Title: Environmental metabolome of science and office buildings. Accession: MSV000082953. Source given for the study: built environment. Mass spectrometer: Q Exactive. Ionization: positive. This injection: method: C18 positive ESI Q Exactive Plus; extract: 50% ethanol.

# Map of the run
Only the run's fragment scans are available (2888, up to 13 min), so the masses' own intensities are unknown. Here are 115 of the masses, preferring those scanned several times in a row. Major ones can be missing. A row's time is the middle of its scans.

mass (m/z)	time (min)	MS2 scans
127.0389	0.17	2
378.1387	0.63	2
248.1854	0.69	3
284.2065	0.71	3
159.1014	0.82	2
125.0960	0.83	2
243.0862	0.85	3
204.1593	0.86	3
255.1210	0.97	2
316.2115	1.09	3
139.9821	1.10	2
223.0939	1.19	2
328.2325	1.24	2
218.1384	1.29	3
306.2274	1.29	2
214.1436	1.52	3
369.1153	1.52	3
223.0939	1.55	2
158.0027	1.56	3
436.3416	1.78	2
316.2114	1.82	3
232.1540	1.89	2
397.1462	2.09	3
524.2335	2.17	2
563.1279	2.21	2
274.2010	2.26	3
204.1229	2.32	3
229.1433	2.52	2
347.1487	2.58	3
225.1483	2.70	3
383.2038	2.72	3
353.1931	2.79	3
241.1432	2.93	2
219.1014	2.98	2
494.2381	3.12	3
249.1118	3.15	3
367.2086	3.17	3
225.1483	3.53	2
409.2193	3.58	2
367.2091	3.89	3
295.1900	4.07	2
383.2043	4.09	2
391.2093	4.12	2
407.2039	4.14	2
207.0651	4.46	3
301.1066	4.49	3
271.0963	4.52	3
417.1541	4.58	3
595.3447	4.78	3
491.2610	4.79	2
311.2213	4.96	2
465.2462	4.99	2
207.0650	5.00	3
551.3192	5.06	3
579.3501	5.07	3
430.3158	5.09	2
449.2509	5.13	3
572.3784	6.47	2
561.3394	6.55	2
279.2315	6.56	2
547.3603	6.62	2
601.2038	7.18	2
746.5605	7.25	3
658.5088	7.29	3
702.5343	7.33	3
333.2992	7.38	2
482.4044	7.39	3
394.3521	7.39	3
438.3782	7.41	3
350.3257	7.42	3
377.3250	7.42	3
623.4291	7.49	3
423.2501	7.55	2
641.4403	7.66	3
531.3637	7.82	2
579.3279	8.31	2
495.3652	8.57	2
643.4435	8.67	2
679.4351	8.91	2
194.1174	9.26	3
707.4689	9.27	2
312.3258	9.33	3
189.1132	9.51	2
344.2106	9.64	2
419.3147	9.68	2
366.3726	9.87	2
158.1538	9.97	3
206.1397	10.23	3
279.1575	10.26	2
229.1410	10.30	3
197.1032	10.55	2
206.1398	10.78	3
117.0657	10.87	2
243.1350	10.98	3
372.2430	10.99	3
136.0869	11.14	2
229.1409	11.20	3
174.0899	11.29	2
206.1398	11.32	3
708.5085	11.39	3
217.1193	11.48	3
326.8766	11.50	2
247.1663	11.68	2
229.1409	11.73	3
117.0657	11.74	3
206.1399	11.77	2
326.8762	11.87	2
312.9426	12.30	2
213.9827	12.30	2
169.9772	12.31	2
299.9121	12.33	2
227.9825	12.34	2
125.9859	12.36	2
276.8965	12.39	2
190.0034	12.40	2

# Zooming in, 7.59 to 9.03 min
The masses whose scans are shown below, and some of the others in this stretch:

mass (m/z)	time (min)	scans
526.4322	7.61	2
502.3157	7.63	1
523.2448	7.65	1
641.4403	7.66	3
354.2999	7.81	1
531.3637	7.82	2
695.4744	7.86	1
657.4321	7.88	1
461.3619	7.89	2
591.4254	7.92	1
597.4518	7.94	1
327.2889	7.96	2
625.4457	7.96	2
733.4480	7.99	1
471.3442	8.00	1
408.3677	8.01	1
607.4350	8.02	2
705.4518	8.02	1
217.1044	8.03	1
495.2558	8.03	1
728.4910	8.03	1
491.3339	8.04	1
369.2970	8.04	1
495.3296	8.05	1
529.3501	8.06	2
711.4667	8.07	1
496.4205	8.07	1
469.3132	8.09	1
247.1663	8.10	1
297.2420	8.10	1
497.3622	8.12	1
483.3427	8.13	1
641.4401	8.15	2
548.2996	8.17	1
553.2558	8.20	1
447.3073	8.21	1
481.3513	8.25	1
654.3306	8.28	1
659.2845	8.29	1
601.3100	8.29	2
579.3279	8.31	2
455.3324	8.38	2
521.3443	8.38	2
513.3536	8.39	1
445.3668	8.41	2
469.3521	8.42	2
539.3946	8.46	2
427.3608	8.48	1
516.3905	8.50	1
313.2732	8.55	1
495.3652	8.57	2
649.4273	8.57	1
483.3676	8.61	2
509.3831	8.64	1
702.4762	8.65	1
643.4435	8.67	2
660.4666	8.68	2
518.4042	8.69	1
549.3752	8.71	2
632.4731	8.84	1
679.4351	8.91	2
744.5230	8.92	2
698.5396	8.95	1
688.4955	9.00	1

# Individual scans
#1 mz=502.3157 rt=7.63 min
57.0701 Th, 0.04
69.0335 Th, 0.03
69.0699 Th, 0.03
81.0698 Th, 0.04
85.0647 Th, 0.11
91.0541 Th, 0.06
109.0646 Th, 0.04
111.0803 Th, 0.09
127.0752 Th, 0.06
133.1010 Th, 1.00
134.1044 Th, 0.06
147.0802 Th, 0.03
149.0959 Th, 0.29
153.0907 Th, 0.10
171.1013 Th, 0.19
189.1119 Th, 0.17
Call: Assigned product ions: 189.1119 C9H17O4+, 171.1013 C9H15O3+, 153.0907 C9H13O2+, 149.0959 C10H13O+, 133.1010 C10H13+, 85.0647 C5H9O+. Level 3: C29H40O6 | [M+NH4]+ | CCCc1ccc(C2OC(C(O)CO)C3OC(c4ccc(CCC)cc4)OC(CCC)C3O2)cc1 or isomer

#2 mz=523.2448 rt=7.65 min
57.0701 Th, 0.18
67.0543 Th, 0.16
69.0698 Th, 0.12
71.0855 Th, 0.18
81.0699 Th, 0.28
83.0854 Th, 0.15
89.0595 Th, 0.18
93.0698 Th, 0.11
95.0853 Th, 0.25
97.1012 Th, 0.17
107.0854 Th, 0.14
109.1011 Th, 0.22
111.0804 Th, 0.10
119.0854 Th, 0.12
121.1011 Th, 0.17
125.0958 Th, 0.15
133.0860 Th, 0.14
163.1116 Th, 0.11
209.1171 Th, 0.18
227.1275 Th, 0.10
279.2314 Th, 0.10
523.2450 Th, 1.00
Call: Comes out with scan 1, and together they fit one molecule, C29H40O6, as [M+NH4]+ there and [M+K]+ here. Tentatively CCCc1ccc(C2OC(C(O)CO)C3OC(c4ccc(CCC)cc4)OC(CCC)C3O2)cc1 (C29H40O6, [M+K]+). This ion alone may not settle the call. (p = 0.59)

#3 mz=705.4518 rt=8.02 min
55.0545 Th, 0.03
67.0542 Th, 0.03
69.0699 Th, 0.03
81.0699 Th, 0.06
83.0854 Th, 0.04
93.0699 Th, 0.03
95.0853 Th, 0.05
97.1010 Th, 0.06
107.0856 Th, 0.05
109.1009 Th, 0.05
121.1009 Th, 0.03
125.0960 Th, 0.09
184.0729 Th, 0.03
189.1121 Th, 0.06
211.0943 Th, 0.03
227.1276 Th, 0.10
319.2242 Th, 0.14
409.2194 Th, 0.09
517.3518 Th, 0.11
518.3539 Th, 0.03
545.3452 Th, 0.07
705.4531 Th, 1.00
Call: Best ion formula, uncertain: C38H66NaO10+. (p = 0.59)

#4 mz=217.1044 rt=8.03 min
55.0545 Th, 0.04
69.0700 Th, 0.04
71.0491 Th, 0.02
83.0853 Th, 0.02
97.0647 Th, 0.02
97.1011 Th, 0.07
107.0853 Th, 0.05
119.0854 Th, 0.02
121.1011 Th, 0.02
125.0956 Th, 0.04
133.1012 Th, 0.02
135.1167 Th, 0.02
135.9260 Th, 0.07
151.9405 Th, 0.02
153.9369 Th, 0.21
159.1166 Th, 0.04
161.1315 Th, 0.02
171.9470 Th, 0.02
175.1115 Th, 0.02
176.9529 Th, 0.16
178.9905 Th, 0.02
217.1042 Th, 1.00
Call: Best ion formula, uncertain: C8H18NaO5+.

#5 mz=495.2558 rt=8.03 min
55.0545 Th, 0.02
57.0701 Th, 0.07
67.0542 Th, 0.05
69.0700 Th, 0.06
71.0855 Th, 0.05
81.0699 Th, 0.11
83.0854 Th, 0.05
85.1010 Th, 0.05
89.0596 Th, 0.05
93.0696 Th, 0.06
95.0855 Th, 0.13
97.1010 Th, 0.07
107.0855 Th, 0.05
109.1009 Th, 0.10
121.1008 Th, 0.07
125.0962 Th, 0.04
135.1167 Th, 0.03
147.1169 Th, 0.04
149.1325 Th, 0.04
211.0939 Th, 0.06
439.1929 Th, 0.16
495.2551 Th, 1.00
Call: Losses from the precursor: C4H8 to 439.1929. Low-mass fragments fit 121.1008 C9H13+, 109.1009 C8H13+, 95.0855 C7H11+, 81.0699 C6H9+, 57.0701 C4H9+. Candidate ion formulas, none certain: C24H40NaO9+ 0.14. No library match.

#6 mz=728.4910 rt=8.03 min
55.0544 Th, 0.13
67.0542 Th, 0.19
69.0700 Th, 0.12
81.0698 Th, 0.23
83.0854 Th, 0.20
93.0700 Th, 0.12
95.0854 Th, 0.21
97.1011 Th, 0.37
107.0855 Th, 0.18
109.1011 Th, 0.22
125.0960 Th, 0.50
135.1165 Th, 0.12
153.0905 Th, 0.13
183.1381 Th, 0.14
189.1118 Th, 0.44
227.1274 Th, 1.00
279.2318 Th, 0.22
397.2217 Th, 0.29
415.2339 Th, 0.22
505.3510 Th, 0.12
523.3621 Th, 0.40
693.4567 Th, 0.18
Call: Best ion formula, uncertain: C39H70NO11+.

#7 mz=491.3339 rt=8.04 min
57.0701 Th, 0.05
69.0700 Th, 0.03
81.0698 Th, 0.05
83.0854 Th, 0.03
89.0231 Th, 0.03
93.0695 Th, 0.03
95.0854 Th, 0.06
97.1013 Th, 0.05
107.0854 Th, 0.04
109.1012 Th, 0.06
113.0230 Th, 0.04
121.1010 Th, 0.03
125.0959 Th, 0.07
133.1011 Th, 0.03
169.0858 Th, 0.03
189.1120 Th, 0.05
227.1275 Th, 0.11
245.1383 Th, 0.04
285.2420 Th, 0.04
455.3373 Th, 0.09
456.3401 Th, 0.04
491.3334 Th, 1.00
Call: Best ion formula, uncertain: C27H48NaO6+. This ion alone may not settle the call. (p = 0.61)

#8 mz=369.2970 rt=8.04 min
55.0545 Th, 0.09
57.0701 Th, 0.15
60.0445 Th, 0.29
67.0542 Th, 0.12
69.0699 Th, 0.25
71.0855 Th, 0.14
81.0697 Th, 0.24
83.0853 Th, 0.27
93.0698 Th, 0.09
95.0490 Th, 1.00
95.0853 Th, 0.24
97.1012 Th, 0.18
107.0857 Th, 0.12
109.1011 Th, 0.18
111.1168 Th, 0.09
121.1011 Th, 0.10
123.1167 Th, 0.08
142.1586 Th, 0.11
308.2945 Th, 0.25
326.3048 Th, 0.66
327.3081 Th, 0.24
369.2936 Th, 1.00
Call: Low-mass fragments fit 95.0853 C7H11+, 95.0490 C6H7O+, 83.0853 C6H11+, 69.0699 C5H9+, 60.0445 C2H6NO+. No formula scored well. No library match.

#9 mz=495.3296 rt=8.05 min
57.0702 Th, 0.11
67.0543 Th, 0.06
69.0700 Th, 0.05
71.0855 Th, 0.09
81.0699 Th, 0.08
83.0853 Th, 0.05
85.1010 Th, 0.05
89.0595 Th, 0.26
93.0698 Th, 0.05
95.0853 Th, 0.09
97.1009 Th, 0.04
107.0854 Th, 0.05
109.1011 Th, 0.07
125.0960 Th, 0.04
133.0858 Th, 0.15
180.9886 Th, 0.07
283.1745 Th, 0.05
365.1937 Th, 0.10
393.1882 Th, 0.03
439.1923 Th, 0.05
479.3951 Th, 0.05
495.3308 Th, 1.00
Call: Likely formula C26H48O7 ([M+Na]+, ion C26H48NaO7+). A better scan would help confirm this. (p = 0.78)

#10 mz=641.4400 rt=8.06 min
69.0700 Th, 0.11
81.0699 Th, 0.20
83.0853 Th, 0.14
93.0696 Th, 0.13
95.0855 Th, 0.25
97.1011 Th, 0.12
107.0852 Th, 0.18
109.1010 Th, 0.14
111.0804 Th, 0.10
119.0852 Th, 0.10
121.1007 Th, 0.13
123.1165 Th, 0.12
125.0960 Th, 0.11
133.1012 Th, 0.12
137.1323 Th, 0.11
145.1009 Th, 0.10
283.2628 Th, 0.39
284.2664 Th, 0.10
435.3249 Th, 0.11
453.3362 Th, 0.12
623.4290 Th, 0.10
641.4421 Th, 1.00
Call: Losses from the precursor: H2O to 623.4290. Best ion formula, uncertain: C39H61O7+. A better scan would help confirm this. (p = 0.85)

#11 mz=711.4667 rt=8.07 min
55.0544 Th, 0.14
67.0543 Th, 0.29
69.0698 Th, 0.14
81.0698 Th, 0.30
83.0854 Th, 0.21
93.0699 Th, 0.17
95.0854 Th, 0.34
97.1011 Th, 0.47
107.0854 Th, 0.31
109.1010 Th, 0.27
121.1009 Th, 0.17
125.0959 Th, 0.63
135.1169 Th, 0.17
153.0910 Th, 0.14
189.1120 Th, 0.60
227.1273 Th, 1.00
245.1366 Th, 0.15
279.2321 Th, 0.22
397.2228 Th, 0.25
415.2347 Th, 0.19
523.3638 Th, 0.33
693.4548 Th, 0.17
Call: Losses from the precursor: H2O to 693.4548. Best ion formula, uncertain: C39H67O11+.

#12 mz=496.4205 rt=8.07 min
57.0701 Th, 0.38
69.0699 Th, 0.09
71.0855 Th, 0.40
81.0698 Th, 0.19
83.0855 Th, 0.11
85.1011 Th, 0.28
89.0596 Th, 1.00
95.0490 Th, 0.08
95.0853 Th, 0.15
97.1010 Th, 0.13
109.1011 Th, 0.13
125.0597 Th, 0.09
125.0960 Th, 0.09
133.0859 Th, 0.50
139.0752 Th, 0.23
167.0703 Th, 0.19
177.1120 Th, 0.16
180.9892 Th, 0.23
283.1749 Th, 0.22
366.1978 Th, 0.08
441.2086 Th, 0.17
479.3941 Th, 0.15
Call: Losses from the precursor: NH3 to 479.3941. Fragment formulas: 71.0855 C5H11+, 57.0701 C4H9+. [M+NH4]+ of C26H54O7; a weak lead is 3,6,9,12,15,18-Hexaoxadotriacontan-1-ol, CCCCCCCCCCCCCCOCCOCCOCCOCCOCCOCCO or something close to it. (p = 0.62) Likely class: Organooxygen compounds.

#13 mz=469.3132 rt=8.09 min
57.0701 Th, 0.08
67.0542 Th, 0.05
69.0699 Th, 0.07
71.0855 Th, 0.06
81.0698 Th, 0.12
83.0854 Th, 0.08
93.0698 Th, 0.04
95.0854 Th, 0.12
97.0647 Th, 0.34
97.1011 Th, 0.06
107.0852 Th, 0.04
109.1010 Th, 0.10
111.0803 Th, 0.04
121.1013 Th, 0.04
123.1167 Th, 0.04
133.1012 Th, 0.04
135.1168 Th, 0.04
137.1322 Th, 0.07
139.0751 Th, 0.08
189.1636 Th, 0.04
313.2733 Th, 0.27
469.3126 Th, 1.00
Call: Fragments: 313.2733 C19H37O3+, 109.1010 C8H13+, 97.0647 C6H9O+, 95.0854 C7H11+, 83.0854 C6H11+, 81.0698 C6H9+. Best ion formula, uncertain: C24H46NaO7+. (p = 0.59)

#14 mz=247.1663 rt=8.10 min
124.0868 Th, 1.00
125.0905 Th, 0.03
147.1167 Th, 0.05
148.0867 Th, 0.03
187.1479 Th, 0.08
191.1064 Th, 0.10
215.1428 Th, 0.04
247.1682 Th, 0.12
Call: Best ion formula, uncertain: C12H19N6+. This ion alone may not settle the call. (p = 0.73)

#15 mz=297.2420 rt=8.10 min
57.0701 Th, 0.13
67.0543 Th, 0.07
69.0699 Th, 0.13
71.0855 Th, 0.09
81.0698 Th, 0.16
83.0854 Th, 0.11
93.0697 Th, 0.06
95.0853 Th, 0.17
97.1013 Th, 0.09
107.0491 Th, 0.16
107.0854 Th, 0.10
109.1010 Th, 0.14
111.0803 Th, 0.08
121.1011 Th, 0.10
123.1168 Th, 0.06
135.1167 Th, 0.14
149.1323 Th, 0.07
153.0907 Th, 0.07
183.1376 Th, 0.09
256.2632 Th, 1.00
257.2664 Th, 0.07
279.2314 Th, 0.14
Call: Losses from the precursor: H2O to 279.2314. Ion formula C18H33O3+; adduct and structure open. (p = 1.00)

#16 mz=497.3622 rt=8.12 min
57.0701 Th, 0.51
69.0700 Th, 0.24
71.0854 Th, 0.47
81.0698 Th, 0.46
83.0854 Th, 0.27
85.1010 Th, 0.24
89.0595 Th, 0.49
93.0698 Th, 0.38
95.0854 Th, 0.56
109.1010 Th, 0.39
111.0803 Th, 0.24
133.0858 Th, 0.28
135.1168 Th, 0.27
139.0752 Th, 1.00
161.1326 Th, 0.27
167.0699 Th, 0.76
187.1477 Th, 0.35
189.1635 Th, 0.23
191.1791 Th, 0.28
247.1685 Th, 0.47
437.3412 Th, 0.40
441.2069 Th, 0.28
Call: Losses from the precursor: C2H4O2 to 437.3412. Best ion formula, uncertain: C32H49O4+. The call may need more than this one scan. (p = 0.58)

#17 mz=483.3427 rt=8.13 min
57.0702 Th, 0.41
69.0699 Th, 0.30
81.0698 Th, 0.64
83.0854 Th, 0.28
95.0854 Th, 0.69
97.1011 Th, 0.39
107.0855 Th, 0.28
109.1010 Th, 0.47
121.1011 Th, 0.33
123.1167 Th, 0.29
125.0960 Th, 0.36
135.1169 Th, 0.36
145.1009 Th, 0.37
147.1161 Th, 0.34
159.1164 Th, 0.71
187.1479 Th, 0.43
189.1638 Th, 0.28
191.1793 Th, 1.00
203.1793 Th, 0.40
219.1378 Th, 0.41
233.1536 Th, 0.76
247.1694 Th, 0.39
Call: Best ion formula, uncertain: C29H48NaO4+. This ion alone may not settle the call. (p = 0.60)

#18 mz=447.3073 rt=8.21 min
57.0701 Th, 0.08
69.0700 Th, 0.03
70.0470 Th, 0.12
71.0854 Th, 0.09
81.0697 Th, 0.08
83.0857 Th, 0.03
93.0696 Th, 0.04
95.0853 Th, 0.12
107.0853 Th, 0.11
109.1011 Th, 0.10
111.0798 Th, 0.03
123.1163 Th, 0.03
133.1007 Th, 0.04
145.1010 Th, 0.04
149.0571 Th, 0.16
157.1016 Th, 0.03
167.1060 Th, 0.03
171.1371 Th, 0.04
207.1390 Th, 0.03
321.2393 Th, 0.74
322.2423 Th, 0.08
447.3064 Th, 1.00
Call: Fragment formulas: 321.2393 C18H34NaO3+, 149.0571 C7H10NaO2+, 95.0853 C7H11+. Likely formula C25H44O5 ([M+Na]+, ion C25H44NaO5+). (p = 0.74)

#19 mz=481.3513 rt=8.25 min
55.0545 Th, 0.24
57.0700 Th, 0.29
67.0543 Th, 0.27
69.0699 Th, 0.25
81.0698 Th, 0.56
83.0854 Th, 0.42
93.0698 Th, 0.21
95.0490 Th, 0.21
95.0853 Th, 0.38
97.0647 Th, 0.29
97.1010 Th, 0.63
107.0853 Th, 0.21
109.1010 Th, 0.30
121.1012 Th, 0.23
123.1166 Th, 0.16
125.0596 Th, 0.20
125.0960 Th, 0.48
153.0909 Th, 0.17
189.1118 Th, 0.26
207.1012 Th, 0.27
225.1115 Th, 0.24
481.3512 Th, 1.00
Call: Best ion formula, uncertain: C28H49O6+. (p = 0.81)

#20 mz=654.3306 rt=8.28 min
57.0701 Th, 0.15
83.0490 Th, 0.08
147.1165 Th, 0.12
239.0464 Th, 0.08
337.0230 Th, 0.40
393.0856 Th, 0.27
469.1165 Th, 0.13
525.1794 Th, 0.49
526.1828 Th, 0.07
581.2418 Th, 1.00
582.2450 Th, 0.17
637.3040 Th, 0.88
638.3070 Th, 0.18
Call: Losses from the precursor: NH3 to 637.3040. Fragments: 637.3040 C33H51O8P2+, 581.2418 C29H43O8P2+, 525.1794 C25H35O8P2+, 337.0230 C11H15O8P2+. Tentatively CC(C)(C)c1ccc(OP2(=O)OCC3(CO2)COP(=O)(Oc2ccc(C(C)(C)C)cc2C(C)(C)C)OC3)c(C(C)(C)C)c1 (C33H50O8P2, [M+NH4]+). (p = 0.65). Likely class: Organic phosphoric acids and derivatives.
Candidates for C33H50O8P2 [M+NH4]+, with the chance of each:
- 0.65 CC(C)(C)c1ccc(OP2(=O)OCC3(CO2)COP(=O)(Oc2ccc(C(C)(C)C)cc2C(C)(C)C)OC3)c(C(C)(C)C)c1
- 0.35 not listed

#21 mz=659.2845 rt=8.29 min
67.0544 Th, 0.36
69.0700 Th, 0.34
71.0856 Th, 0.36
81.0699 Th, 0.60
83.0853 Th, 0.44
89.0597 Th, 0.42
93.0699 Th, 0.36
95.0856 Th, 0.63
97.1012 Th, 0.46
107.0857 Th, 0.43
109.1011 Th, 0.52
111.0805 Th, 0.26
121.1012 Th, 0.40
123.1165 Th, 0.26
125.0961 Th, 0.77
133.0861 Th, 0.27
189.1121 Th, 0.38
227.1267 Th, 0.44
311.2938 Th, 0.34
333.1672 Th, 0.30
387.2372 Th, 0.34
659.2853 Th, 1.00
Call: Comes out with scan 20, and the two masses fit one molecule, C33H50O8P2, as [M+NH4]+ there and [M+Na]+ here. Tentatively CC(C)(C)c1ccc(OP2(=O)OCC3(CO2)COP(=O)(Oc2ccc(C(C)(C)C)cc2C(C)(C)C)OC3)c(C(C)(C)C)c1 (C33H50O8P2, [M+Na]+). This ion alone may not settle the call. (p = 0.58)

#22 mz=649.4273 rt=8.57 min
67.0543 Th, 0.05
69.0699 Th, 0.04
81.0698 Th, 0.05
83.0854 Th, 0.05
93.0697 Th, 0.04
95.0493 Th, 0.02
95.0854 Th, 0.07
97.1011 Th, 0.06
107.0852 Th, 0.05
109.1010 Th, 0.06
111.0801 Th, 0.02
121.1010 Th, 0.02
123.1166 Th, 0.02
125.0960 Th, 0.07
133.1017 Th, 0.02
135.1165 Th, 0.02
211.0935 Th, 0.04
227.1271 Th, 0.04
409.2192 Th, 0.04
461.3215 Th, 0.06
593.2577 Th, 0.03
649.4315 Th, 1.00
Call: Low-mass fragments fit 109.1010 C8H13+, 97.1011 C7H13+, 95.0854 C7H11+, 83.0854 C6H11+, 81.0698 C6H9+. No formula scored well. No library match.

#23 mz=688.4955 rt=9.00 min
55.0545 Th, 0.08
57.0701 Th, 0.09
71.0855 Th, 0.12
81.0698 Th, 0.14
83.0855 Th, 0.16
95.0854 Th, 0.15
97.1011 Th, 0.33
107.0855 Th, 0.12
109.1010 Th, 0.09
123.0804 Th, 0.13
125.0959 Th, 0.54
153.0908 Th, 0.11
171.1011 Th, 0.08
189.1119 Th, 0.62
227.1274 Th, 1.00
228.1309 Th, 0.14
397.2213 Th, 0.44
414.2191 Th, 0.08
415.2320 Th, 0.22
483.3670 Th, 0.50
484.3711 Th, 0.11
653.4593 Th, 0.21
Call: Losses from the precursor: H2O + NH3 to 653.4593. Fragment formulas: 483.3670 C28H51O6+, 227.1274 C12H19O4+, 189.1119 C9H17O4+. Best ion formula, uncertain: C37H70NO10+.

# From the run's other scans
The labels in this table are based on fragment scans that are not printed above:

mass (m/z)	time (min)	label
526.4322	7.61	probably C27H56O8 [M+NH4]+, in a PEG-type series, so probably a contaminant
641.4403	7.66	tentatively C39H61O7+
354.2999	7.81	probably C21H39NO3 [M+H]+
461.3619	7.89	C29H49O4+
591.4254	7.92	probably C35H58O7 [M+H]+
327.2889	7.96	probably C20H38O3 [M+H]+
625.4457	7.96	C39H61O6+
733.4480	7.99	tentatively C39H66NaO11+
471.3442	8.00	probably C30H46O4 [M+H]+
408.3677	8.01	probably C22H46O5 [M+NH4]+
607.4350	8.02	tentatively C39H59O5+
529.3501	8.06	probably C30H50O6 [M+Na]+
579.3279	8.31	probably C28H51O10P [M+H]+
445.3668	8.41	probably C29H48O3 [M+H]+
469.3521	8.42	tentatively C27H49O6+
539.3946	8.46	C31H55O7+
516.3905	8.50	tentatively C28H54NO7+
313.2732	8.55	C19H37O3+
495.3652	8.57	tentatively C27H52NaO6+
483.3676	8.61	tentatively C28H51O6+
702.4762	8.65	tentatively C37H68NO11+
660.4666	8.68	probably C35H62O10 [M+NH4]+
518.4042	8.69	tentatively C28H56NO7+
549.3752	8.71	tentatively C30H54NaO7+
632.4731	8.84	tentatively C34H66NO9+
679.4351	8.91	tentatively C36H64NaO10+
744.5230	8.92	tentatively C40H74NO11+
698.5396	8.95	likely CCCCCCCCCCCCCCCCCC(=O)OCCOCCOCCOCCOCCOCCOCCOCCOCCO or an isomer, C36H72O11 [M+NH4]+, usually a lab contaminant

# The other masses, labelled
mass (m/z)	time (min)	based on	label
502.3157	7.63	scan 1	tentatively CCCc1ccc(C2OC(C(O)CO)C3OC(c4ccc(CCC)cc4)OC(CCC)C3O2)cc1 or an isomer, C29H40O6 [M+NH4]+
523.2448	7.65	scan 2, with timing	probably [M+K]+ of the molecule that gives 502.3157 (C29H40O6)
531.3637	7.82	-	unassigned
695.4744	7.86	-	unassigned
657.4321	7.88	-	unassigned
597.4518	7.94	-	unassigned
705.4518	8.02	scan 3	tentatively C38H66NaO10+
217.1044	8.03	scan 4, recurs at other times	tentatively C8H18NaO5+ (perhaps background, or a peak's tail)
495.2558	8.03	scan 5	unassigned
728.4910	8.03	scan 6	tentatively C39H70NO11+
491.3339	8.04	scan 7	tentatively C27H48NaO6+
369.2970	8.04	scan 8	unassigned
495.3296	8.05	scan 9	probably C26H48O7 [M+Na]+
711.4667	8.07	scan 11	tentatively C39H67O11+
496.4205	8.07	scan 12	tentatively 3,6,9,12,15,18-Hexaoxadotriacontan-1-ol or an isomer, C26H54O7 [M+NH4]+, usually a lab contaminant
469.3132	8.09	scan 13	tentatively C24H46NaO7+
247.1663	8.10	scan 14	tentatively C12H19N6+
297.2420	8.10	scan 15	C18H33O3+
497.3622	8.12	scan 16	tentatively C32H49O4+
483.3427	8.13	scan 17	tentatively C29H48NaO4+
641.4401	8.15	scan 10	tentatively C39H61O7+
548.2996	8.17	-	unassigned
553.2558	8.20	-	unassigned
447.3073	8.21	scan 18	probably C25H44O5 [M+Na]+
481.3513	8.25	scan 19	tentatively C28H49O6+
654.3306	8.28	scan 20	tentatively CC(C)(C)c1ccc(OP2(=O)OCC3(CO2)COP(=O)(Oc2ccc(C(C)(C)C)cc2C(C)(C)C)OC3)c(C(C)(C)C)c1, C33H50O8P2 [M+NH4]+, usually a lab contaminant
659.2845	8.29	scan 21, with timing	probably [M+Na]+ of the molecule that gives 654.3306 (C33H50O8P2), usually a lab contaminant
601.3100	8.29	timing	probably [M+Na]+ of the molecule that gives 579.3279 (C28H51O10P)
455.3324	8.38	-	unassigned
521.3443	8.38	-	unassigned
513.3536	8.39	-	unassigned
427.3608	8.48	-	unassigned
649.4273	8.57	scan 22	unassigned
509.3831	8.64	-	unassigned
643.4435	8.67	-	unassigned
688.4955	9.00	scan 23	tentatively C37H70NO10+

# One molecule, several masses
- At 7.63 min, 2 masses probably come from one molecule, tentatively CCCc1ccc(C2OC(C(O)CO)C3OC(c4ccc(CCC)cc4)OC(CCC)C3O2)cc1 or an isomer (C29H40O6): 502.3157 [M+NH4]+ and 523.2448 [M+K]+.
- At 8.28 min, 2 masses probably come from one molecule, tentatively CC(C)(C)c1ccc(OP2(=O)OCC3(CO2)COP(=O)(Oc2ccc(C(C)(C)C)cc2C(C)(C)C)OC3)c(C(C)(C)C)c1 (C33H50O8P2), usually a lab contaminant: 654.3306 [M+NH4]+ and 659.2845 [M+Na]+.
- At 8.31 min, 2 masses probably come from one molecule, C28H51O10P: 579.3279 [M+H]+ and 601.3100 [M+Na]+.